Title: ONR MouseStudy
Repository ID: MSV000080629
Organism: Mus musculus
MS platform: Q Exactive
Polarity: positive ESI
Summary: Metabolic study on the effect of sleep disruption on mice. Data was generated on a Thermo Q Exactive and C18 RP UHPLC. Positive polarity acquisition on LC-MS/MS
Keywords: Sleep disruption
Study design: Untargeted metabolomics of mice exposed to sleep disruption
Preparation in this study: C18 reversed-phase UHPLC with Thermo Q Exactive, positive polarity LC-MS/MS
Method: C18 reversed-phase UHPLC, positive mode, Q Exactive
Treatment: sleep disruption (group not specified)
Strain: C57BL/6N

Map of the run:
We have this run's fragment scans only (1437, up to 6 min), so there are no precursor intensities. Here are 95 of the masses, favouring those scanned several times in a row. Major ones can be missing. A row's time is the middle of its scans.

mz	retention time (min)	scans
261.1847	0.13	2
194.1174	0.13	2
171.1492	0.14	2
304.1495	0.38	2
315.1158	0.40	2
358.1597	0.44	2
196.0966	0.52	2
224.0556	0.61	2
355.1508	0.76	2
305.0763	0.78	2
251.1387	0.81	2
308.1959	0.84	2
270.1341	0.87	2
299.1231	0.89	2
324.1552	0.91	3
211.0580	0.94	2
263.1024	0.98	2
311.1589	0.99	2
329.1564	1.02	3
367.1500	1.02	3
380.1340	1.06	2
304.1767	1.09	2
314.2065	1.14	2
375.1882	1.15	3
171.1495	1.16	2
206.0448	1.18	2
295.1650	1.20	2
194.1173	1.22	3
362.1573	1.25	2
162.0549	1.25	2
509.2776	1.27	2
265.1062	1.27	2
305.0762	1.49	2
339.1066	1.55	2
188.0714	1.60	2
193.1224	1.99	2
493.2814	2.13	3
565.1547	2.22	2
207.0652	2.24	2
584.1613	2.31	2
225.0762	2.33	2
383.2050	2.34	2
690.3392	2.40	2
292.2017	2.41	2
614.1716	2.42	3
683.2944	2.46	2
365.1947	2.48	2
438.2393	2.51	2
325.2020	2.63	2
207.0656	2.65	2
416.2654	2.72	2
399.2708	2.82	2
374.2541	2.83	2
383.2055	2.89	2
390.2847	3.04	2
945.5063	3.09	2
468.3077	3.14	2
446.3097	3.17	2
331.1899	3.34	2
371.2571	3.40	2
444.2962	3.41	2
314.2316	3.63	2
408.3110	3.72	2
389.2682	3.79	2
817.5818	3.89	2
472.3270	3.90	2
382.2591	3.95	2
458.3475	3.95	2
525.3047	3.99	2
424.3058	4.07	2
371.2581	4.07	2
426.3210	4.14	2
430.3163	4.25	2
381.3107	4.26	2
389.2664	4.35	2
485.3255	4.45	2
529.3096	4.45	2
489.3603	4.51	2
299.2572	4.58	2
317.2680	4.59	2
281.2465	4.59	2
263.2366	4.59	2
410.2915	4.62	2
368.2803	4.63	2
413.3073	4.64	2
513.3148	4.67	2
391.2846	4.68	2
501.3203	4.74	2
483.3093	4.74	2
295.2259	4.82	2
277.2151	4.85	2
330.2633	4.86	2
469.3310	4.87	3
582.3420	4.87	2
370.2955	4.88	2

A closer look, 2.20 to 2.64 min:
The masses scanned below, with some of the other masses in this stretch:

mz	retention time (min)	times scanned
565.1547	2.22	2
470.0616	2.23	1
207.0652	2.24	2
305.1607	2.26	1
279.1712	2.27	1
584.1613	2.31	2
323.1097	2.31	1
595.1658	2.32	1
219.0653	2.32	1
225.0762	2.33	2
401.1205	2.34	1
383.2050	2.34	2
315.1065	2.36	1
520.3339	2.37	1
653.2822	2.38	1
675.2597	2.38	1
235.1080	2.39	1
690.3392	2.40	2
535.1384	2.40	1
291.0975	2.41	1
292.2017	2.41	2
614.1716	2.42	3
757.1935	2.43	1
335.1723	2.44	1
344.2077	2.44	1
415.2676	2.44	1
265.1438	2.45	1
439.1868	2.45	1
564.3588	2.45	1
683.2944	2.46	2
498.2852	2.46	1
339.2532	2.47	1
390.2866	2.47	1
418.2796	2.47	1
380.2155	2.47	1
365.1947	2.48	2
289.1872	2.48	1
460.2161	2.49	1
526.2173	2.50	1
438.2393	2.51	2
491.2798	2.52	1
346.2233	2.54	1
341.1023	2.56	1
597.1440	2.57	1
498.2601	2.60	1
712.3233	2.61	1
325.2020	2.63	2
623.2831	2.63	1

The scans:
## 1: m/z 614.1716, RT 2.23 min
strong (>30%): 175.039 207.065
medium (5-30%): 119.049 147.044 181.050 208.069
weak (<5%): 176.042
Ion formula C26H32NO16+; adduct and structure open. Confidence 0.94.
Fragment ions:
119.049 = C8H7O+
147.044 = C9H7O2+
175.039 = C10H7O3+
181.050 = C9H9O4+
207.065 = C11H11O4+

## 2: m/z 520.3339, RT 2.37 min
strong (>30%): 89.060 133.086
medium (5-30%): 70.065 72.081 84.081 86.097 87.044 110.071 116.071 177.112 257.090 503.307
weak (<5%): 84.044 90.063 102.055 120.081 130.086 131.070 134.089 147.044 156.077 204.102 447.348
Ion formula C22H50NO12+; adduct and structure open. Confidence 0.98. Likely class: Organooxygen compounds.
Fragment ions:
87.044 = C4H7O2+
89.060 = C4H9O2+
133.086 = C6H13O3+
147.044 = C9H7O2+
177.112 = C8H17O4+
503.307 = C22H47O12+ (loss of NH3)

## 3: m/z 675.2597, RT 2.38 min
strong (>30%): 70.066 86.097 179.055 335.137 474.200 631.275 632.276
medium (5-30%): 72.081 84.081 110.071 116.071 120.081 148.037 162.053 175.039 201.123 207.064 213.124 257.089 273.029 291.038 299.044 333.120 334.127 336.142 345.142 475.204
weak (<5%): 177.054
Level 4: C28H43N4O13P | [M+H]+.
Fragment ions:
70.066 = C4H8N+
72.081 = C4H10N+
84.081 = C5H10N+
86.097 = C5H12N+
110.071 = C5H8N3+
116.071 = C5H10NO2+
120.081 = C8H10N+
175.039 = C10H7O3+
201.123 = C9H17N2O3+
291.038 = C9H12N2O7P+
631.275 = C27H44N4O11P+ (loss of CO2)

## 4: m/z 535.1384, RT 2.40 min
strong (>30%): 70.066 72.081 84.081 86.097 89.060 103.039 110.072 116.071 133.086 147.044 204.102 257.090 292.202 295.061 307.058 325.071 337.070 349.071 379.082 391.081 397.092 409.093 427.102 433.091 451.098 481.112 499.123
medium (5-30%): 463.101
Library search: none. Formula: undetermined. Fragments with one fitting formula: 133.086 C6H13O3+, 116.071 C5H10NO2+, 103.039 C4H7O3+, 89.060 C4H9O2+, 86.097 C5H12N+, 84.081 C5H10N+, 72.081 C4H10N+, 70.066 C4H8N+. Commonly read as 133.086 (polyethylene glycol unit), 89.060 (polyethylene glycol unit), 86.097 (leucine or isoleucine immonium), though other structures fit.

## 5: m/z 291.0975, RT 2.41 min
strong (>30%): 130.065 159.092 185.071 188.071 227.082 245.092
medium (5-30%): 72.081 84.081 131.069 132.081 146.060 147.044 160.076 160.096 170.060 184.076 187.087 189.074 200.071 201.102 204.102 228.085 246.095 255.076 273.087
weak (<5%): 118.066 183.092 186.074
Tentatively Malonyltryptophan, O=C(O)CC(=O)NC(Cc1c[nH]c2ccccc12)C(=O)O (C14H14N2O5, [M+H]+). Confidence 0.67. Likely class: Carboxylic acids and derivatives.
Chance of each structure for C14H14N2O5 [M+H]+:
Malonyltryptophan, O=C(O)CC(=O)NC(Cc1c[nH]c2ccccc12)C(=O)O: 0.67
none of these: 0.33
Fragment ions:
72.081 = C4H10N+
84.081 = C5H10N+
118.066 = C8H8N+
130.065 = C9H8N+
132.081 = C9H10N+
146.060 = C9H8NO+
147.044 = C9H7O2+
159.092 = C10H11N2+
160.076 = C10H10NO+
170.060 = C11H8NO+
183.092 = C12H11N2+
184.076 = C12H10NO+
185.071 = C11H9N2O+
187.087 = C11H11N2O+
188.071 = C11H10NO2+
200.071 = C12H10NO2+ (loss of C2H5NO3)
201.102 = C12H13N2O+ (loss of C2H2O4)
204.102 = C12H14NO2+ (loss of C2HNO3)
227.082 = C13H11N2O2+ (loss of CH2O2 + H2O)
245.092 = C13H13N2O3+ (loss of CH2O2)
255.076 = C14H11N2O3+ (loss of 2 H2O)
273.087 = C14H13N2O4+ (loss of H2O)

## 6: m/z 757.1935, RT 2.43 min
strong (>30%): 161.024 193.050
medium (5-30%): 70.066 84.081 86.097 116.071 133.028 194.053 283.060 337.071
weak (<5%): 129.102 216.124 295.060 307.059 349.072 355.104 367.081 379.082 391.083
Ion formula C36H37O18+; adduct and structure open. Confidence 0.99. Likely class: Flavonoids.
Fragment ions:
133.028 = C8H5O2+
161.024 = C9H5O3+
193.050 = C10H9O4+
283.060 = C16H11O5+
337.071 = C19H13O6+
355.104 = C16H19O9+

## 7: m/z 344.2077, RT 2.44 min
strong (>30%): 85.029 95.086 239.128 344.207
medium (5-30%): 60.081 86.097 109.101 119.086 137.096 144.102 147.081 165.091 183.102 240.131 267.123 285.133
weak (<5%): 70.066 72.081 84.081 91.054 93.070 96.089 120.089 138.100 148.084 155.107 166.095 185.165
Fragments are those of a acylcarnitine. Mass fits CAR 10:2;O2, C17H29NO6, as [M+H]+.
Fragment ions:
60.081 = C3H10N+
72.081 = C4H10N+
85.029 = C4H5O2+
86.097 = C5H12N+
91.054 = C7H7+
95.086 = C7H11+
109.101 = C8H13+
119.086 = C9H11+
137.096 = C9H13O+
144.102 = C7H14NO2+
147.081 = C10H11O+
155.107 = C9H15O2+
165.091 = C10H13O2+
183.102 = C10H15O3+
239.128 = C13H19O4+
267.123 = C14H19O5+
285.133 = C14H21O6+ (loss of C3H9N)
344.207 = C17H30NO6+ precursor

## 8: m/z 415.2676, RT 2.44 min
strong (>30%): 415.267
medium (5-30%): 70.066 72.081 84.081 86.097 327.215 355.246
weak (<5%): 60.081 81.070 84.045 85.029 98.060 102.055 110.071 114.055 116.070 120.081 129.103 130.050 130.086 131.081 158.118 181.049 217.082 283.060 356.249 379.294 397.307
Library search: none. Formula: undetermined. Losses from the precursor: C2H4O2 to 355.246. Fragments with one fitting formula: 131.081 C5H11N2O2+, 130.050 C5H8NO3+, 129.103 C6H13N2O+, 120.081 C8H10N+, 116.070 C5H10NO2+, 114.055 C5H8NO2+, 102.055 C4H8NO2+, 86.097 C5H12N+, 85.029 C4H5O2+, 84.081 C5H10N+, 84.045 C4H6NO+, 81.070 C6H9+, 72.081 C4H10N+, 70.066 C4H8N+, 60.081 C3H10N+. Commonly read as 120.081 (phenylalanine immonium), 86.097 (leucine or isoleucine immonium), 85.029 (the acylcarnitine marker), though other structures fit.

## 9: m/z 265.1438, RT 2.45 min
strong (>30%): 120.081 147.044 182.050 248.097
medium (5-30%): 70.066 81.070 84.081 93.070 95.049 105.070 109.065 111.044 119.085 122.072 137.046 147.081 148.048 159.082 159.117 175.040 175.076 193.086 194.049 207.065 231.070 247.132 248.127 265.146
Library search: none. Formula: undetermined. Fragments with one fitting formula: 159.117 C12H15+, 120.081 C8H10N+, 119.085 C9H11+, 109.065 C7H9O+, 105.070 C8H9+, 93.070 C7H9+, 84.081 C5H10N+, 81.070 C6H9+, 70.066 C4H8N+. Commonly read as 120.081 (phenylalanine immonium), though other structures fit.

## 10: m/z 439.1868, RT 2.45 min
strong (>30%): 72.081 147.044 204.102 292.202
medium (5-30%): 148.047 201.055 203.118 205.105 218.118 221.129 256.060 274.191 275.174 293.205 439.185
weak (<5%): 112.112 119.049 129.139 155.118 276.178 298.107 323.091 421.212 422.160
Ion C24H27N2O6+, likely [M+H]+ of C24H26N2O6; structure open. This scan alone may not settle the call. Confidence 0.78.
Fragment ions:
72.081 = C4H10N+
119.049 = C8H7O+
147.044 = C9H7O2+
201.055 = C12H9O3+
203.118 = C12H15N2O+
204.102 = C12H14NO2+
218.118 = C13H16NO2+
221.129 = C12H17N2O2+
256.060 = C14H10NO4+
275.174 = C16H23N2O2+
323.091 = C19H15O5+
439.185 = C24H27N2O6+ precursor

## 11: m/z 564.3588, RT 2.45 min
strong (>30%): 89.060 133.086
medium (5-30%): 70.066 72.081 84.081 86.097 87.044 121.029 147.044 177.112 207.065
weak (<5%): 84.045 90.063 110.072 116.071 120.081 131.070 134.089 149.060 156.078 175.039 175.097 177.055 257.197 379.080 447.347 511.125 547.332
Ion formula C24H54NO13+; adduct and structure open. Confidence 1.00. Likely class: Organooxygen compounds.
Fragment ions:
87.044 = C4H7O2+
89.060 = C4H9O2+
121.029 = C7H5O2+
133.086 = C6H13O3+
147.044 = C9H7O2+
177.112 = C8H17O4+
207.065 = C11H11O4+

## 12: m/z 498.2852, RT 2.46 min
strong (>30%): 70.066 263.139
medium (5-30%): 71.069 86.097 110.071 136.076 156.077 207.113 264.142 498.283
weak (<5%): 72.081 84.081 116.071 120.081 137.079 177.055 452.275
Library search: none. Formula: undetermined. Fragments with one fitting formula: 86.097 C5H12N+, 70.066 C4H8N+. Commonly read as 70.066 (proline immonium), though other structures fit.

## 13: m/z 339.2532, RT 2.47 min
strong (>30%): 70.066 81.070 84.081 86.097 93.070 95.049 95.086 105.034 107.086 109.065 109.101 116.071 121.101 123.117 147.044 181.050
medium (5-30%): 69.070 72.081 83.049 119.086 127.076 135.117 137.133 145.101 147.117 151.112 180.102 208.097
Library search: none. Formula: undetermined. Fragments with one fitting formula: 151.112 C10H15O+, 147.117 C11H15+, 137.133 C10H17+, 135.117 C10H15+, 123.117 C9H15+, 119.086 C9H11+, 116.071 C5H10NO2+, 109.101 C8H13+, 107.086 C8H11+, 95.086 C7H11+, 95.049 C6H7O+, 93.070 C7H9+, 86.097 C5H12N+, 84.081 C5H10N+, 83.049 C5H7O+, 81.070 C6H9+, 72.081 C4H10N+, 70.066 C4H8N+, 69.070 C5H9+. Commonly read as 86.097 (leucine or isoleucine immonium), 84.081 (lysine or pipecolate immonium), 70.066 (proline immonium), though other structures fit.

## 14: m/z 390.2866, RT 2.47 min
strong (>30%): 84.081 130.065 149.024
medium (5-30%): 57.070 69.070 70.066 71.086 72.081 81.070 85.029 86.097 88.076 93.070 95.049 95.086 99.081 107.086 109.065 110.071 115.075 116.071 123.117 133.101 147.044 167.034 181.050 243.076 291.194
Tentative composition C20H40NO6+. This scan alone may not settle the call. Confidence 0.73.
Fragment ions:
57.070 = C4H9+
69.070 = C5H9+
71.086 = C5H11+
81.070 = C6H9+
85.029 = C4H5O2+
93.070 = C7H9+
95.049 = C6H7O+
95.086 = C7H11+
99.081 = C6H11O+
107.086 = C8H11+
109.065 = C7H9O+
115.075 = C6H11O2+
123.117 = C9H15+
133.101 = C10H13+
147.044 = C9H7O2+
149.024 = C8H5O3+
167.034 = C8H7O4+
181.050 = C9H9O4+
291.194 = C18H27O3+

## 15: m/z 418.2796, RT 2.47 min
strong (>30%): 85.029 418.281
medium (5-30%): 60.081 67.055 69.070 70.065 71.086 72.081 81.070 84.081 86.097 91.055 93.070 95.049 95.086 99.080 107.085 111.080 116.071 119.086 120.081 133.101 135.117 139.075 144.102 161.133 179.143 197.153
Ion C21H40NO7+, likely [M+H]+ of C21H39NO7; structure open. Confidence 0.90.
Fragment ions:
60.081 = C3H10N+
67.055 = C5H7+
69.070 = C5H9+
70.065 = C4H8N+
71.086 = C5H11+
72.081 = C4H10N+
81.070 = C6H9+
84.081 = C5H10N+
85.029 = C4H5O2+
86.097 = C5H12N+
91.055 = C7H7+
93.070 = C7H9+
95.049 = C6H7O+
95.086 = C7H11+
99.080 = C6H11O+
107.085 = C8H11+
111.080 = C7H11O+
116.071 = C5H10NO2+
119.086 = C9H11+
120.081 = C8H10N+
133.101 = C10H13+
135.117 = C10H15+
139.075 = C8H11O2+
144.102 = C7H14NO2+
161.133 = C12H17+
179.143 = C12H19O+
197.153 = C12H21O2+
418.281 = C21H40NO7+ precursor

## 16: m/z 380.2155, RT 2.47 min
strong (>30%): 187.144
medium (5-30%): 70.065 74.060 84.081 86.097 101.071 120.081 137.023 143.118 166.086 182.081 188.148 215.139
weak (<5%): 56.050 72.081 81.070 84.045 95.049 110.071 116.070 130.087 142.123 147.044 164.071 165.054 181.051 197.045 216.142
Ion C19H30N3O5+, likely [M+H]+ of C19H29N3O5; structure open. Confidence 0.97. Likely class: Polypeptides.
Chance of each structure for C19H29N3O5 [M+H]+:
Thr-Ile-Phe, CCC(C)C(NC(=O)C(N)C(C)O)C(=O)NC(Cc1ccccc1)C(=O)O: 0.44
Thr-Leu-Phe, CC(C)CC(NC(=O)C(N)C(C)O)C(=O)NC(Cc1ccccc1)C(=O)O: 0.07
none of these: 0.49
Fragment ions:
70.065 = C4H8N+
72.081 = C4H10N+
74.060 = C3H8NO+
81.070 = C6H9+
84.081 = C5H10N+
86.097 = C5H12N+
101.071 = C4H9N2O+
120.081 = C8H10N+
137.023 = C7H5O3+
143.118 = C7H15N2O+
164.071 = C9H10NO2+
166.086 = C9H12NO2+
182.081 = C9H12NO3+
187.144 = C9H19N2O2+
215.139 = C10H19N2O3+

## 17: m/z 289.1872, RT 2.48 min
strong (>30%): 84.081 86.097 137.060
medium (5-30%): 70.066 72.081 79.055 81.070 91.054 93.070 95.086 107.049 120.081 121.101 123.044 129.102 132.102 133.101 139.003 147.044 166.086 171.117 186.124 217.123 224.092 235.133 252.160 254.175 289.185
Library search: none. Tentative formulas, best first: C12H25N4O4+, score 0.12. Fragments with one fitting formula: 133.101 C10H13+, 120.081 C8H10N+, 95.086 C7H11+, 93.070 C7H9+, 91.054 C7H7+, 86.097 C5H12N+, 84.081 C5H10N+, 81.070 C6H9+, 79.055 C6H7+, 72.081 C4H10N+, 70.066 C4H8N+. Commonly read as 120.081 (phenylalanine immonium), 86.097 (leucine or isoleucine immonium), 84.081 (lysine or pipecolate immonium), though other structures fit.

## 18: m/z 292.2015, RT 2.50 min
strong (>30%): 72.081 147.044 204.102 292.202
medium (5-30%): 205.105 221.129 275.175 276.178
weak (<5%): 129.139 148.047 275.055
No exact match. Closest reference: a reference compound, NCCCCNCCCNC(=O)C=Cc1ccccc1 ([M+H]+ 276.2070), shifted by +15.9949 (+O). 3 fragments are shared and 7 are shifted. So [M+H]+ of C16H25N3O2. Probably an extra oxygen (hydroxylated or oxidized form); the site is not known.
Fragment ions:
72.081 = C4H10N+
147.044 = C9H7O2+
204.102 = C12H14NO2+ (loss of C4H12N2)
221.129 = C12H17N2O2+ (loss of C4H9N)
275.175 = C16H23N2O2+ (loss of NH3)
292.202 = C16H26N3O2+ precursor

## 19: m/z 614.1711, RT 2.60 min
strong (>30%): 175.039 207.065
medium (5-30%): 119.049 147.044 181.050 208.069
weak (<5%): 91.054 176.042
Ion formula C26H32NO16+; adduct and structure open. Confidence 0.94.
Fragment ions:
119.049 = C8H7O+
147.044 = C9H7O2+
175.039 = C10H7O3+
181.050 = C9H9O4+
207.065 = C11H11O4+

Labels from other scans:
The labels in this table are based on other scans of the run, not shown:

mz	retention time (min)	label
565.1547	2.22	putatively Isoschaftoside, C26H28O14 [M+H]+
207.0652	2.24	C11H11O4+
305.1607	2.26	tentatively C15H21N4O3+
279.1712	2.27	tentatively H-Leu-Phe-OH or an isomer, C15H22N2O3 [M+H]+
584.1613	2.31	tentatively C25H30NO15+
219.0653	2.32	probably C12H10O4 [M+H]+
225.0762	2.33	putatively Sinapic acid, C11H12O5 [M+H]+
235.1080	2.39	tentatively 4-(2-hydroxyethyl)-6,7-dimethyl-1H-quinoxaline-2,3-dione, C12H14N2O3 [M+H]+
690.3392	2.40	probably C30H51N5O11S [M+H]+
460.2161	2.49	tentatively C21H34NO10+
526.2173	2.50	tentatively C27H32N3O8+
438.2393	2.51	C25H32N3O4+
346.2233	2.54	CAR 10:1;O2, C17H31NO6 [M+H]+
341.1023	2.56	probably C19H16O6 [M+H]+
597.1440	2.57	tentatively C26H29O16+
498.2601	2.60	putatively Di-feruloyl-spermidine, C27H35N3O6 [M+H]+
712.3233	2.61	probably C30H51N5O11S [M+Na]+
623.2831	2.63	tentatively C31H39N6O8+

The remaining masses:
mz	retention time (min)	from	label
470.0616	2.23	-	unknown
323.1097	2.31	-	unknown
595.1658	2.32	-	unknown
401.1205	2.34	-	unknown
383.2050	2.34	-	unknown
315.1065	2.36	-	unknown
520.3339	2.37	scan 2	C22H50NO12+
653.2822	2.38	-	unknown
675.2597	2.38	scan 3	probably C28H43N4O13P [M+H]+
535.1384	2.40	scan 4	unknown
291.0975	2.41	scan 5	tentatively Malonyltryptophan, C14H14N2O5 [M+H]+
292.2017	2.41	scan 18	probably C16H25N3O2 [M+H]+
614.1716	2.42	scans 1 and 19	C26H32NO16+
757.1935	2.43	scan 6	C36H37O18+
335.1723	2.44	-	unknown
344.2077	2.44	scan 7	CAR 10:2;O2, C17H29NO6 [M+H]+
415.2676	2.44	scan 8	unknown
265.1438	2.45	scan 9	unknown
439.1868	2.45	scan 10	probably C24H26N2O6 [M+H]+
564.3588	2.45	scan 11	C24H54NO13+
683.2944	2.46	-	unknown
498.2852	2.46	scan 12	unknown
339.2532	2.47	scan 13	unknown
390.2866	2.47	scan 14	tentatively C20H40NO6+
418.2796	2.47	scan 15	probably C21H39NO7 [M+H]+
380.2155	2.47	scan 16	probably C19H29N3O5 [M+H]+
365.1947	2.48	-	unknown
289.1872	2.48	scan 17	unknown
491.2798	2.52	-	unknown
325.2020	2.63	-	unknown